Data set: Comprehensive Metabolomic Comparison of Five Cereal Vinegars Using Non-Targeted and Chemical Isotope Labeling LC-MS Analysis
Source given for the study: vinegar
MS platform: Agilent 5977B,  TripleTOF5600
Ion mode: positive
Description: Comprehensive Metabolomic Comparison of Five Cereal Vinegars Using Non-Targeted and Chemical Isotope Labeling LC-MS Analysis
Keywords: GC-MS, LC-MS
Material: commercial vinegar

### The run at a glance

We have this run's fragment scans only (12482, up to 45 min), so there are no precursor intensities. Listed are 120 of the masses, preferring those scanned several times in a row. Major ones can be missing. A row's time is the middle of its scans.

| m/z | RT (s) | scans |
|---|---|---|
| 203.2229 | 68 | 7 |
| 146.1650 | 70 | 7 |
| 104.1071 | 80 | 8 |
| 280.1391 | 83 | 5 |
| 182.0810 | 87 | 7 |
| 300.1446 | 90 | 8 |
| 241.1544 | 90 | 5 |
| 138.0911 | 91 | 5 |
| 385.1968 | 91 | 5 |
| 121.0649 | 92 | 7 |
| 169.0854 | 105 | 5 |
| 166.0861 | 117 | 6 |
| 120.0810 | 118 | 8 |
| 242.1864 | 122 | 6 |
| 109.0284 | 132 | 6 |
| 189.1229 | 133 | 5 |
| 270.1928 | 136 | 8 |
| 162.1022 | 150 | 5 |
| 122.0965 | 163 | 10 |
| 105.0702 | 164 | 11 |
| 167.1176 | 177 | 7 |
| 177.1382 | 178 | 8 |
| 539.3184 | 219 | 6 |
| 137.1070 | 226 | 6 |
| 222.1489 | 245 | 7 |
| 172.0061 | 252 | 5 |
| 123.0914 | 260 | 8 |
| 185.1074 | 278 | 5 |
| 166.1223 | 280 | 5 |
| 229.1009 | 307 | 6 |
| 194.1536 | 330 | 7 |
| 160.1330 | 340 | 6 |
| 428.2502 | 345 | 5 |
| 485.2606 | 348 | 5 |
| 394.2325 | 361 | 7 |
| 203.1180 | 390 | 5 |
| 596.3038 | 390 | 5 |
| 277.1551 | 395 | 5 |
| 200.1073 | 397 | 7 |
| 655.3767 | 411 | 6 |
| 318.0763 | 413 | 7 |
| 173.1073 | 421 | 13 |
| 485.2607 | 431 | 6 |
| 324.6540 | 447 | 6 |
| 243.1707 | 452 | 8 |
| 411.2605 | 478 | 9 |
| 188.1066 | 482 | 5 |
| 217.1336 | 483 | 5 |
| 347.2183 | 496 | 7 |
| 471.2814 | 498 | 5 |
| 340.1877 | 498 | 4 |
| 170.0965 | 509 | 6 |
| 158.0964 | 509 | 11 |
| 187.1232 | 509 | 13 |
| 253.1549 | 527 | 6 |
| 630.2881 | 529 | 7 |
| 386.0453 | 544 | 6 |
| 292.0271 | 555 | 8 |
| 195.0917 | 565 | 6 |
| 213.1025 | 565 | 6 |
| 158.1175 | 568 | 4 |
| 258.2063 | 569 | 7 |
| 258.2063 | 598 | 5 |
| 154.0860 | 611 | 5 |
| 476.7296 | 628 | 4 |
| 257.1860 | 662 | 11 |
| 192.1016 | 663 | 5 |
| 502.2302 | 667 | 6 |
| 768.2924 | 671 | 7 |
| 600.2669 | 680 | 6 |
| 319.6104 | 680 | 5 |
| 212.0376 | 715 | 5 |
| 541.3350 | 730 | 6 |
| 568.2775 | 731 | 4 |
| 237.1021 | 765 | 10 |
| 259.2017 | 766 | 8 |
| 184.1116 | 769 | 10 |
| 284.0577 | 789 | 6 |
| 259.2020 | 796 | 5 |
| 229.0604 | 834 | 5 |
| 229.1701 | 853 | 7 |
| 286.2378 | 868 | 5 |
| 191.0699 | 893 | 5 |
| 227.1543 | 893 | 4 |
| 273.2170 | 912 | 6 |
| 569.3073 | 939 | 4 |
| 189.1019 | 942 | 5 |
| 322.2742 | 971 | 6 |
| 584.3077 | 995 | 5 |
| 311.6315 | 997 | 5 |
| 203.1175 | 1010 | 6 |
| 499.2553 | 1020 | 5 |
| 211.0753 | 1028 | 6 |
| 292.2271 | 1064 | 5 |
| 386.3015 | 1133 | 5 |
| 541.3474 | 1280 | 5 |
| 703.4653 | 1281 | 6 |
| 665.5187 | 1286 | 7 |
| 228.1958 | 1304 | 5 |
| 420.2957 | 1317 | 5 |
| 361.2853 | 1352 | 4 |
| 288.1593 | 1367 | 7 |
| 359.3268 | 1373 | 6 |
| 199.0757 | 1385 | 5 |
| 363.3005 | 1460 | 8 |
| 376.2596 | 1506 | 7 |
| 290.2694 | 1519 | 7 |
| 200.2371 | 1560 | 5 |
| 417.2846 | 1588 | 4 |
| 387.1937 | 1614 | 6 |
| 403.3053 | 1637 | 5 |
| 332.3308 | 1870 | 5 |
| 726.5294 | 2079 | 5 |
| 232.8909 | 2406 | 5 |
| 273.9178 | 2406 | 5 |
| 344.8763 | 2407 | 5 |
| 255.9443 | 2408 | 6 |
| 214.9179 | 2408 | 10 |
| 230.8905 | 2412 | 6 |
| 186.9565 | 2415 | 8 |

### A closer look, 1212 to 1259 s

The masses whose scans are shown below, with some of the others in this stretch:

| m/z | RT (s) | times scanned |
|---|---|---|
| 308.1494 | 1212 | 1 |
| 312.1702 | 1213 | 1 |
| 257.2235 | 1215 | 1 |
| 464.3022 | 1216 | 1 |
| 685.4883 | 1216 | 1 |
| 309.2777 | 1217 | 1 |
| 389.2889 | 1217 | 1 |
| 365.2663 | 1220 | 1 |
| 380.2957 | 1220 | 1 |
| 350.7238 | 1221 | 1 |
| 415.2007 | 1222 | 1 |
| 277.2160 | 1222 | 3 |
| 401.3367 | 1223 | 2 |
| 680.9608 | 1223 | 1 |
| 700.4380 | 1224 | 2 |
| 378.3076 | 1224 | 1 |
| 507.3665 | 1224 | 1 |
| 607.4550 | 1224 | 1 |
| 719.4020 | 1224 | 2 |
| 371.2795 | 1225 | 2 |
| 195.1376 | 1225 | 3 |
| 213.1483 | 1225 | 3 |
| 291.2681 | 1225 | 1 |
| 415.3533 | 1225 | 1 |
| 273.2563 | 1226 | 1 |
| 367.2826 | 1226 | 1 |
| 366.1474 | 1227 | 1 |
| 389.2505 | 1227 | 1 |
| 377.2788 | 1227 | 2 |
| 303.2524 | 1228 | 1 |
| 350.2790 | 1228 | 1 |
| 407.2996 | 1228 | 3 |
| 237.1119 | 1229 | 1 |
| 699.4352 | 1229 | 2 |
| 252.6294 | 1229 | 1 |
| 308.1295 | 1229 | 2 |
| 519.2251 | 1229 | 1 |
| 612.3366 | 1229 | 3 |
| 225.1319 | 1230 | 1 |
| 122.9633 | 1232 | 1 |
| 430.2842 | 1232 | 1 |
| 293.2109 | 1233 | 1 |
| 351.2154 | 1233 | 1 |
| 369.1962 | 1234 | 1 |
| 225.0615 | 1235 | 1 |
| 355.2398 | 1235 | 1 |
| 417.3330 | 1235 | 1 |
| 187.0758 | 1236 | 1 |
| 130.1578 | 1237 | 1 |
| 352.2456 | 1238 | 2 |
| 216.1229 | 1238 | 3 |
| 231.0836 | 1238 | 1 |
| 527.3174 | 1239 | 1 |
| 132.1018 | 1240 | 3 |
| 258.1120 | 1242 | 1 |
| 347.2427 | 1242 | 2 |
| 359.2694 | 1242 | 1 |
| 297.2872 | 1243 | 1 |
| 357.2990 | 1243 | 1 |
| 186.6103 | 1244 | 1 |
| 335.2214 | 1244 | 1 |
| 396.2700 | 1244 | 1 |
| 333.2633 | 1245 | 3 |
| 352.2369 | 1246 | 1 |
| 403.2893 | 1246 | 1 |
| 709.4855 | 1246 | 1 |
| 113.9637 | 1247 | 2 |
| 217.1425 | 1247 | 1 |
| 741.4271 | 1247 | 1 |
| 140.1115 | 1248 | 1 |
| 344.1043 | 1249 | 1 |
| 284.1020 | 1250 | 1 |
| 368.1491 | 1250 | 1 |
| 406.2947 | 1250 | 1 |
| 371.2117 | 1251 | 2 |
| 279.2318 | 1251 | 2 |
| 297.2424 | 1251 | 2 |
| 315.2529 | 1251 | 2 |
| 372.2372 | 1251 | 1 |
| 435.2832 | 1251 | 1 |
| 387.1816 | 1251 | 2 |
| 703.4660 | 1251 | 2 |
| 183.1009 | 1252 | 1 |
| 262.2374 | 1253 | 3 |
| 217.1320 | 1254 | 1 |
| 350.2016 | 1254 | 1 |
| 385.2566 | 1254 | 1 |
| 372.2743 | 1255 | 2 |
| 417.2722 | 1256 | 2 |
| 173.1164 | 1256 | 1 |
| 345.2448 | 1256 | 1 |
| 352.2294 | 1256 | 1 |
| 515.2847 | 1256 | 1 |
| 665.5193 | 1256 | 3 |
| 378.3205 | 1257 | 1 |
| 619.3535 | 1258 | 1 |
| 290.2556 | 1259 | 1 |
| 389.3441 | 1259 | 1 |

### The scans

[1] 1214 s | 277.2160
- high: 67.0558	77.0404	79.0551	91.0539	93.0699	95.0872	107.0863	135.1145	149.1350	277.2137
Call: Ranked ion formulas (unconfirmed): C18H29O2+, score 0.55. Assuming C18H29O2+: assigned product ions: 107.0863 C8H11+, 93.0699 C7H9+, 91.0539 C7H7+, 79.0551 C6H7+. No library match.

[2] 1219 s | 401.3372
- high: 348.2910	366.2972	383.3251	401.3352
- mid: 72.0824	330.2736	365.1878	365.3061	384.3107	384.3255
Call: Likely formula C22H44N2O4 ([M+H]+, ion C22H45N2O4+).

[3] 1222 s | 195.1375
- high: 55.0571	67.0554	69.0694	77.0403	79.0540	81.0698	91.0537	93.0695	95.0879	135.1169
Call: The ion is C12H19O2+.
Peak formulas, by exact mass:
  135.1169 C10H15+ (loss of C2H4O2)
  93.0695 C7H9+
  91.0537 C7H7+
  81.0698 C6H9+
  79.0540 C6H7+
  69.0694 C5H9+
  67.0554 C5H7+

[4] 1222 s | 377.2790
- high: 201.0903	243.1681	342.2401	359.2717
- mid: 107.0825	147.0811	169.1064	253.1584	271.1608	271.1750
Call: Likely formula C22H36N2O3 ([M+H]+, ion C22H37N2O3+). This scan alone may not settle the call.
Peak formulas, by exact mass:
  359.2717 C22H35N2O2+ (loss of H2O)
  201.0903 C13H13O2+
  147.0811 C10H11O+
  107.0825 C3H11N2O2+

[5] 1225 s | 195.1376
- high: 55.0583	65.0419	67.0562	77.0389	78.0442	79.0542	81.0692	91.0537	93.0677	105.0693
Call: The ion is C12H19O2+. Another ion of the same compound would help confirm this.
Peak formulas, by exact mass:
  105.0693 C8H9+ (loss of C4H10O2)
  91.0537 C7H7+
  81.0692 C6H9+
  79.0542 C6H7+
  77.0389 C6H5+

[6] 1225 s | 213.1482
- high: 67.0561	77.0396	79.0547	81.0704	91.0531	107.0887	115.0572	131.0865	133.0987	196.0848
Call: The ion is C12H21O3+. Another ion of the same compound would help confirm this.

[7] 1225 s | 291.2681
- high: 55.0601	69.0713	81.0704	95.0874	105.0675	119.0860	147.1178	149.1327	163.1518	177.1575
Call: The ion is C20H35O+. Much of the strong signal is not assigned to this ion.

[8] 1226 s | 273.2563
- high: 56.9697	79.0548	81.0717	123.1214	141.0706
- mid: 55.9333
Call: Tentative composition C20H33+. Another ion of the same compound would help confirm this.

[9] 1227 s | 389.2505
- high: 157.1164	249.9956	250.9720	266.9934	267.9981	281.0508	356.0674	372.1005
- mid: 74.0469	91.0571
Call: No formula scored well. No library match.

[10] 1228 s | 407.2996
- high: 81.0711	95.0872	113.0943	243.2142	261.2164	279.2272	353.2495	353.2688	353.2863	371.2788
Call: Losses from the precursor: 2 H2O to 371.2788, 3 H2O to 353.2688. Fragments with one fitting formula: 81.0711 C6H9+. No formula scored well. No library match.

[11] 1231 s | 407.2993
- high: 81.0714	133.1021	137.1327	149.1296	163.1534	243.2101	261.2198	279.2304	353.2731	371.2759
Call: Fragments with one fitting formula: 137.1327 C10H17+, 133.1021 C10H13+. No formula scored well. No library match.

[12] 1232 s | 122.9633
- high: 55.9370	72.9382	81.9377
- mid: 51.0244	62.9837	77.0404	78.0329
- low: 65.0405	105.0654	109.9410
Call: Likely inorganic or metal-containing ion.

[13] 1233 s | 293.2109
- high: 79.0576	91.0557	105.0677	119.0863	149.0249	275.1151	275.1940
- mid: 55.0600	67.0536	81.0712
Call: Fragments with one fitting formula: 119.0863 C9H11+, 81.0712 C6H9+. No formula scored well. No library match.

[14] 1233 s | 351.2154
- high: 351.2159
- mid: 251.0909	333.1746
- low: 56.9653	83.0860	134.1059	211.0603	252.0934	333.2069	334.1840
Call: Losses from the precursor: H2O to 333.2069. Fragments with one fitting formula: 83.0860 C6H11+. No formula scored well. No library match.

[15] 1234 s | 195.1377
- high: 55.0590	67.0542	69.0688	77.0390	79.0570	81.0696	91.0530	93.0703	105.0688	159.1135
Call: The ion is C12H19O2+. Another ion of the same compound would help confirm this.

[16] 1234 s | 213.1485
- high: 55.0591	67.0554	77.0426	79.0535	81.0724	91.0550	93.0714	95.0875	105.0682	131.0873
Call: The ion is C12H21O3+. Another ion of the same compound would help confirm this. Much of the strong signal is not assigned to this ion.

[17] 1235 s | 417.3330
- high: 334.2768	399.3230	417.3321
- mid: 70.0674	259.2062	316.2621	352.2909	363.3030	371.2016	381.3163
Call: Losses from the precursor: H2O to 399.3230. Ranked ion formulas (unconfirmed): C22H45N2O5+, score 0.86. The first would be C22H44N2O5 as [M+H]+. Assuming C22H45N2O5+: assigned ions: 399.3230 C22H43N2O4+, 363.3030 C22H39N2O2+, 334.2768 C21H36NO2+. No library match.

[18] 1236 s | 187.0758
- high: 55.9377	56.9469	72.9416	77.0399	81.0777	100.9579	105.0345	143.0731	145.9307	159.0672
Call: Tentative composition C12H11O2+. Much of the strong signal is not assigned to this ion.

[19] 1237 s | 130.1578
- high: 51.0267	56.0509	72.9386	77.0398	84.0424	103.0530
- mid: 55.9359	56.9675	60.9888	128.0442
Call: The ion is C8H20N+. Much of the strong signal is not assigned to this ion.

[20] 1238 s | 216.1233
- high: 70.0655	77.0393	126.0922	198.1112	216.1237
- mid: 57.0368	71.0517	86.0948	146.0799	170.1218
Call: Tentative composition C10H18NO4+. The call may need more than this one scan.

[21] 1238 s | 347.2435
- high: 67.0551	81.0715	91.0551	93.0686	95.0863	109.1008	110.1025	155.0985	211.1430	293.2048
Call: Fragments with one fitting formula: 95.0863 C7H11+, 91.0551 C7H7+, 67.0551 C5H7+. No formula scored well. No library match.

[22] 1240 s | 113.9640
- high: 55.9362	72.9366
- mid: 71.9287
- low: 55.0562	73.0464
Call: Likely inorganic or metal-containing ion.

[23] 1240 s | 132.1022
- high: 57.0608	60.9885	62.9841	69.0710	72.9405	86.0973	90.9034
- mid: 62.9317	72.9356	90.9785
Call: Likely formula C6H13NO2 ([M+H]+, ion C6H14NO2+). Much of the strong signal is not assigned to this ion.

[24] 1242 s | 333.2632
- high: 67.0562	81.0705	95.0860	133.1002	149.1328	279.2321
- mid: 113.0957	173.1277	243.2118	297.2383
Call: The ion is C18H37O5+. Another ion of the same compound would help confirm this.
Peak formulas, by exact mass:
  279.2321 C18H31O2+ (loss of 3 H2O)
  243.2118 C18H27+
  149.1328 C11H17+
  113.0957 C7H13O+
  95.0860 C7H11+
  81.0705 C6H9+

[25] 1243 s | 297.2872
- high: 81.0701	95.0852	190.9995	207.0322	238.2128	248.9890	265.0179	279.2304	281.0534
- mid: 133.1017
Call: Fragments with one fitting formula: 95.0852 C7H11+, 81.0701 C6H9+. No formula scored well. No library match.

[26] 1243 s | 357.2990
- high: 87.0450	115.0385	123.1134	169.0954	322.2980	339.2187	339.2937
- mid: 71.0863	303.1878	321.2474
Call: Tentative composition C21H41O4+.

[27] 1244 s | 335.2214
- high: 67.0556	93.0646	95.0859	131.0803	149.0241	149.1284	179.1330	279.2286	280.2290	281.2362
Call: Tentative composition C20H31O4+. Much of the strong signal is not assigned to this ion.

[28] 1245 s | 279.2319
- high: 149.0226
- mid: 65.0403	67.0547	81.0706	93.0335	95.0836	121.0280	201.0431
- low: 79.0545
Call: Tentative composition C18H31O2+. Another ion of the same compound would help confirm this. Much of the strong signal is not assigned to this ion.

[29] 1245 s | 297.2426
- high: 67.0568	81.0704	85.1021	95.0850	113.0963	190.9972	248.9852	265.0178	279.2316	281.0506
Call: Tentative composition C18H33O3+. Much of the strong signal is not assigned to this ion.

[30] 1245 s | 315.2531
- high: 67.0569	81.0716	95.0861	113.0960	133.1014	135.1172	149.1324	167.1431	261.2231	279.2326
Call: The ion is C18H35O4+. Likely class: Fatty Acyls.
Peak formulas, by exact mass:
  279.2326 C18H31O2+ (loss of 2 H2O)
  261.2231 C18H29O+ (loss of 3 H2O)
  167.1431 C11H19O+
  149.1324 C11H17+
  135.1172 C10H15+
  133.1014 C10H13+
  113.0960 C7H13O+
  95.0861 C7H11+

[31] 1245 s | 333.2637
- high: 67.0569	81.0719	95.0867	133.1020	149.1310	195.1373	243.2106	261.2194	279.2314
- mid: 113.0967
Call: Likely formula C18H36O5 ([M+H]+, ion C18H37O5+). Likely class: Fatty Acyls.
Peak formulas, by exact mass:
  279.2314 C18H31O2+ (loss of 3 H2O)
  243.2106 C18H27+
  133.1020 C10H13+
  113.0967 C7H13O+
  95.0867 C7H11+
Possible structures for C18H36O5 [M+H]+ (probability):
  CCCCCC(O)C(O)CC(O)CCCCCCCCC(=O)O (in silico), p=0.05
  9,10,13-trihydroxystearic acid, CCCCCC(O)CCC(O)C(O)CCCCCCCC(=O)O, p=0.04
  9,12,13-trihydroxyoctadecanoic acid, CCCCCC(O)C(O)CCC(O)CCCCCCCC(=O)O (in silico), p=0.03
  not listed, p=0.88

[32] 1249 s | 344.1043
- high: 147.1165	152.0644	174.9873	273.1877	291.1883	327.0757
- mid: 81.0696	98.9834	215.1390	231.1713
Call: Fragments with one fitting formula: 81.0696 C6H9+. No formula scored well. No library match.

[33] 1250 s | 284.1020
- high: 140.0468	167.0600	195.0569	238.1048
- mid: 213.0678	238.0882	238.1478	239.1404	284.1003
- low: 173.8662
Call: Likely formula C15H13N3O3 ([M+H]+, ion C15H14N3O3+).
Peak formulas, by exact mass:
  213.0678 C12H9N2O2+ (loss of C3H5NO)
  195.0569 C12H7N2O+ (loss of C3H7NO2)
  167.0600 C11H7N2+
  140.0468 C5H6N3O2+
Possible structures for C15H13N3O3 [M+H]+ (probability):
  2-(9H-pyrido[3,4-b]indole-3-carbonylamino)propanoic acid, CC(NC(=O)c1cc2c(cn1)[nH]c1ccccc12)C(=O)O, p=0.48
  not listed, p=0.52

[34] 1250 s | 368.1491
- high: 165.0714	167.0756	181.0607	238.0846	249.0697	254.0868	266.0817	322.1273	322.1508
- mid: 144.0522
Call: Tentative composition C21H22NO5+.

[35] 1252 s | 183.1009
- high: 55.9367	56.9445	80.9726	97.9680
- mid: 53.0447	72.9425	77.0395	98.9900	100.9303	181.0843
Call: Fragments with one fitting formula: 77.0395 C6H5+. No formula scored well. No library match.

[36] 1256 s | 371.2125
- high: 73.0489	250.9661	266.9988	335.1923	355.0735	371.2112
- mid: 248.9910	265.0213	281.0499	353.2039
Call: Losses from the precursor: H2O to 353.2039, 2 H2O to 335.1923. No formula scored well. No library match.

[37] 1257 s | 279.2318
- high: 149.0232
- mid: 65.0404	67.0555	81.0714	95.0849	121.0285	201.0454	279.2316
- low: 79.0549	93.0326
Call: The ion is C18H31O2+. May be an in-source fragment. Much of the strong signal is not assigned to this ion.

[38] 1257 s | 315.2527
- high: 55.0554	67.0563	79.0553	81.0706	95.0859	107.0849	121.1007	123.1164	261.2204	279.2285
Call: The ion is C18H35O4+. Likely class: Fatty Acyls.
Peak formulas, by exact mass:
  261.2204 C18H29O+ (loss of 3 H2O)
  123.1164 C9H15+
  121.1007 C9H13+
  107.0849 C8H11+
  95.0859 C7H11+
  81.0706 C6H9+
  79.0553 C6H7+
  55.0554 C4H7+

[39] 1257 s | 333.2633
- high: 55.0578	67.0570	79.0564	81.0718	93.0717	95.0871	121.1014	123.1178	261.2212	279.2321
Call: Likely formula C18H36O5 ([M+H]+, ion C18H37O5+). Much of the strong signal is not assigned to this ion.

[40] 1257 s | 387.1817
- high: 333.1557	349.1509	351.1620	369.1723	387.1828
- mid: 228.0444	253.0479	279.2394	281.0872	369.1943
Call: Losses from the precursor: H2O to 369.1723, 2 H2O to 351.1620. No formula scored well. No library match.

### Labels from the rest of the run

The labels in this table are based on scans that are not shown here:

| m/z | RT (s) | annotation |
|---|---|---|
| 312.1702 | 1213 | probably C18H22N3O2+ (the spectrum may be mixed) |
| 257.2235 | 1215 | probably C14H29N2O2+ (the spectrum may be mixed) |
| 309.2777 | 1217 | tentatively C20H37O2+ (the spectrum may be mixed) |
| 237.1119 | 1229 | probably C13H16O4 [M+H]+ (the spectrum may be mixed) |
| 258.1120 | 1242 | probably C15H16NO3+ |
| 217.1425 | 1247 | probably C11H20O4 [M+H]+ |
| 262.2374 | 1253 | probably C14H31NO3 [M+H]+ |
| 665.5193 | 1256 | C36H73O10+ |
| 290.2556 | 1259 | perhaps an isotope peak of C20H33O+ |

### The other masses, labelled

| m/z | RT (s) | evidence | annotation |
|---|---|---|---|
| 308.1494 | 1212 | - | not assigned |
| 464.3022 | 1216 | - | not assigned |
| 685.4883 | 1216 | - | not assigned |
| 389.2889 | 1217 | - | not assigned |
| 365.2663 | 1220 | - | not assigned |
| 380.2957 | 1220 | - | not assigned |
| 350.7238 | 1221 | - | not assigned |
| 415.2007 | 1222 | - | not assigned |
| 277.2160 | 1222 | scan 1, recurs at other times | not assigned (perhaps background, or a peak's tail) |
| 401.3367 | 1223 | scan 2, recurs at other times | probably C22H44N2O4 [M+H]+ (perhaps background, or a peak's tail) |
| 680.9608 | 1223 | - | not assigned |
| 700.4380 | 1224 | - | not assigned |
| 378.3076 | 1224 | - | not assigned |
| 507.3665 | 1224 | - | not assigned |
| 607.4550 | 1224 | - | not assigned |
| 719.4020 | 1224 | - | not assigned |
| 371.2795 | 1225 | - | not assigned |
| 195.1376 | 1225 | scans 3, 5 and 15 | C12H19O2+ |
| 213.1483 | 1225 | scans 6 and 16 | probably C12H21O3+ |
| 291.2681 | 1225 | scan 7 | probably C20H35O+ (the spectrum may be mixed) |
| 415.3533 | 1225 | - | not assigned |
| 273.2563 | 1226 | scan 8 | tentatively C20H33+ |
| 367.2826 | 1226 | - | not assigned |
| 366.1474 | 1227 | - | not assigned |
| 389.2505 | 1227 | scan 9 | not assigned |
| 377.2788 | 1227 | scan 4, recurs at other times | probably C22H36N2O3 [M+H]+ (perhaps background, or a peak's tail) |
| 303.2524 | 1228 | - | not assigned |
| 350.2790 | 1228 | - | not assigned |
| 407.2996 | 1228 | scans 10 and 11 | not assigned |
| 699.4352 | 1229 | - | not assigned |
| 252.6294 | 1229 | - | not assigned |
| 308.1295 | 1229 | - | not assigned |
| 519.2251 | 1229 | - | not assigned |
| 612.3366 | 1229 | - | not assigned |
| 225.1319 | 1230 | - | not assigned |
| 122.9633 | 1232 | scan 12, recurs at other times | probably an inorganic or metal-containing ion (perhaps background, or a peak's tail) |
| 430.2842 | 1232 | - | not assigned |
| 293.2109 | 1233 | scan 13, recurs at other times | not assigned (perhaps background, or a peak's tail) |
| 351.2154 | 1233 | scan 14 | not assigned |
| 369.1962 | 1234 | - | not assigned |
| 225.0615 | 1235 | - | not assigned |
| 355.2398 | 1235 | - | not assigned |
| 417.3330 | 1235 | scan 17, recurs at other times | not assigned (perhaps background, or a peak's tail) |
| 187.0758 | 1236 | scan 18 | tentatively C12H11O2+ (the spectrum may be mixed) |
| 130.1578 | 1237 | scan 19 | probably C8H20N+ (the spectrum may be mixed) |
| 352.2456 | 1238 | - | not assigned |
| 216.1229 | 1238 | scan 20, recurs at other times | tentatively C10H18NO4+ (perhaps background, or a peak's tail) |
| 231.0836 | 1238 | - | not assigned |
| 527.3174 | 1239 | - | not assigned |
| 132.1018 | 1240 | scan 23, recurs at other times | probably C6H13NO2 [M+H]+ (the spectrum may be mixed) (perhaps background, or a peak's tail) |
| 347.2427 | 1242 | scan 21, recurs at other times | not assigned (perhaps background, or a peak's tail) |
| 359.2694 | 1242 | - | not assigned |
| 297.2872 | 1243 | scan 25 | not assigned |
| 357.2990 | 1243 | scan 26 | tentatively C21H41O4+ |
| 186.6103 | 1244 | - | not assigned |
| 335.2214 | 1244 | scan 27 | tentatively C20H31O4+ (the spectrum may be mixed) |
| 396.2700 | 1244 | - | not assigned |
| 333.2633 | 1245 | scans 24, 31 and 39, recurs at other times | probably C18H36O5 [M+H]+ (perhaps background, or a peak's tail) |
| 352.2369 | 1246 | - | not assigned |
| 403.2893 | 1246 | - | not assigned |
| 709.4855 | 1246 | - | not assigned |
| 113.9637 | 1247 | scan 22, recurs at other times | probably an inorganic or metal-containing ion (perhaps background, or a peak's tail) |
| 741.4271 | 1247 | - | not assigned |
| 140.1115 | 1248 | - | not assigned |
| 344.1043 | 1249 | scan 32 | not assigned |
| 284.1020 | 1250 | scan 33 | probably C15H13N3O3 [M+H]+ |
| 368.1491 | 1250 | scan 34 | tentatively C21H22NO5+ |
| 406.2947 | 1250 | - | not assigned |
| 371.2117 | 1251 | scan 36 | not assigned |
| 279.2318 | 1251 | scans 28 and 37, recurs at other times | tentatively C18H31O2+ (the spectrum may be mixed) (perhaps background, or a peak's tail) |
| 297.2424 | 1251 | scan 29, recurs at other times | tentatively C18H33O3+ (the spectrum may be mixed) (perhaps background, or a peak's tail) |
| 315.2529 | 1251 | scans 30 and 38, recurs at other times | C18H35O4+ (perhaps background, or a peak's tail) |
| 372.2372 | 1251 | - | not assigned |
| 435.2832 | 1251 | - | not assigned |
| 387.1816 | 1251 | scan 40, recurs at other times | not assigned (perhaps background, or a peak's tail) |
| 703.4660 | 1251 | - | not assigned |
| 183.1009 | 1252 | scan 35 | not assigned |
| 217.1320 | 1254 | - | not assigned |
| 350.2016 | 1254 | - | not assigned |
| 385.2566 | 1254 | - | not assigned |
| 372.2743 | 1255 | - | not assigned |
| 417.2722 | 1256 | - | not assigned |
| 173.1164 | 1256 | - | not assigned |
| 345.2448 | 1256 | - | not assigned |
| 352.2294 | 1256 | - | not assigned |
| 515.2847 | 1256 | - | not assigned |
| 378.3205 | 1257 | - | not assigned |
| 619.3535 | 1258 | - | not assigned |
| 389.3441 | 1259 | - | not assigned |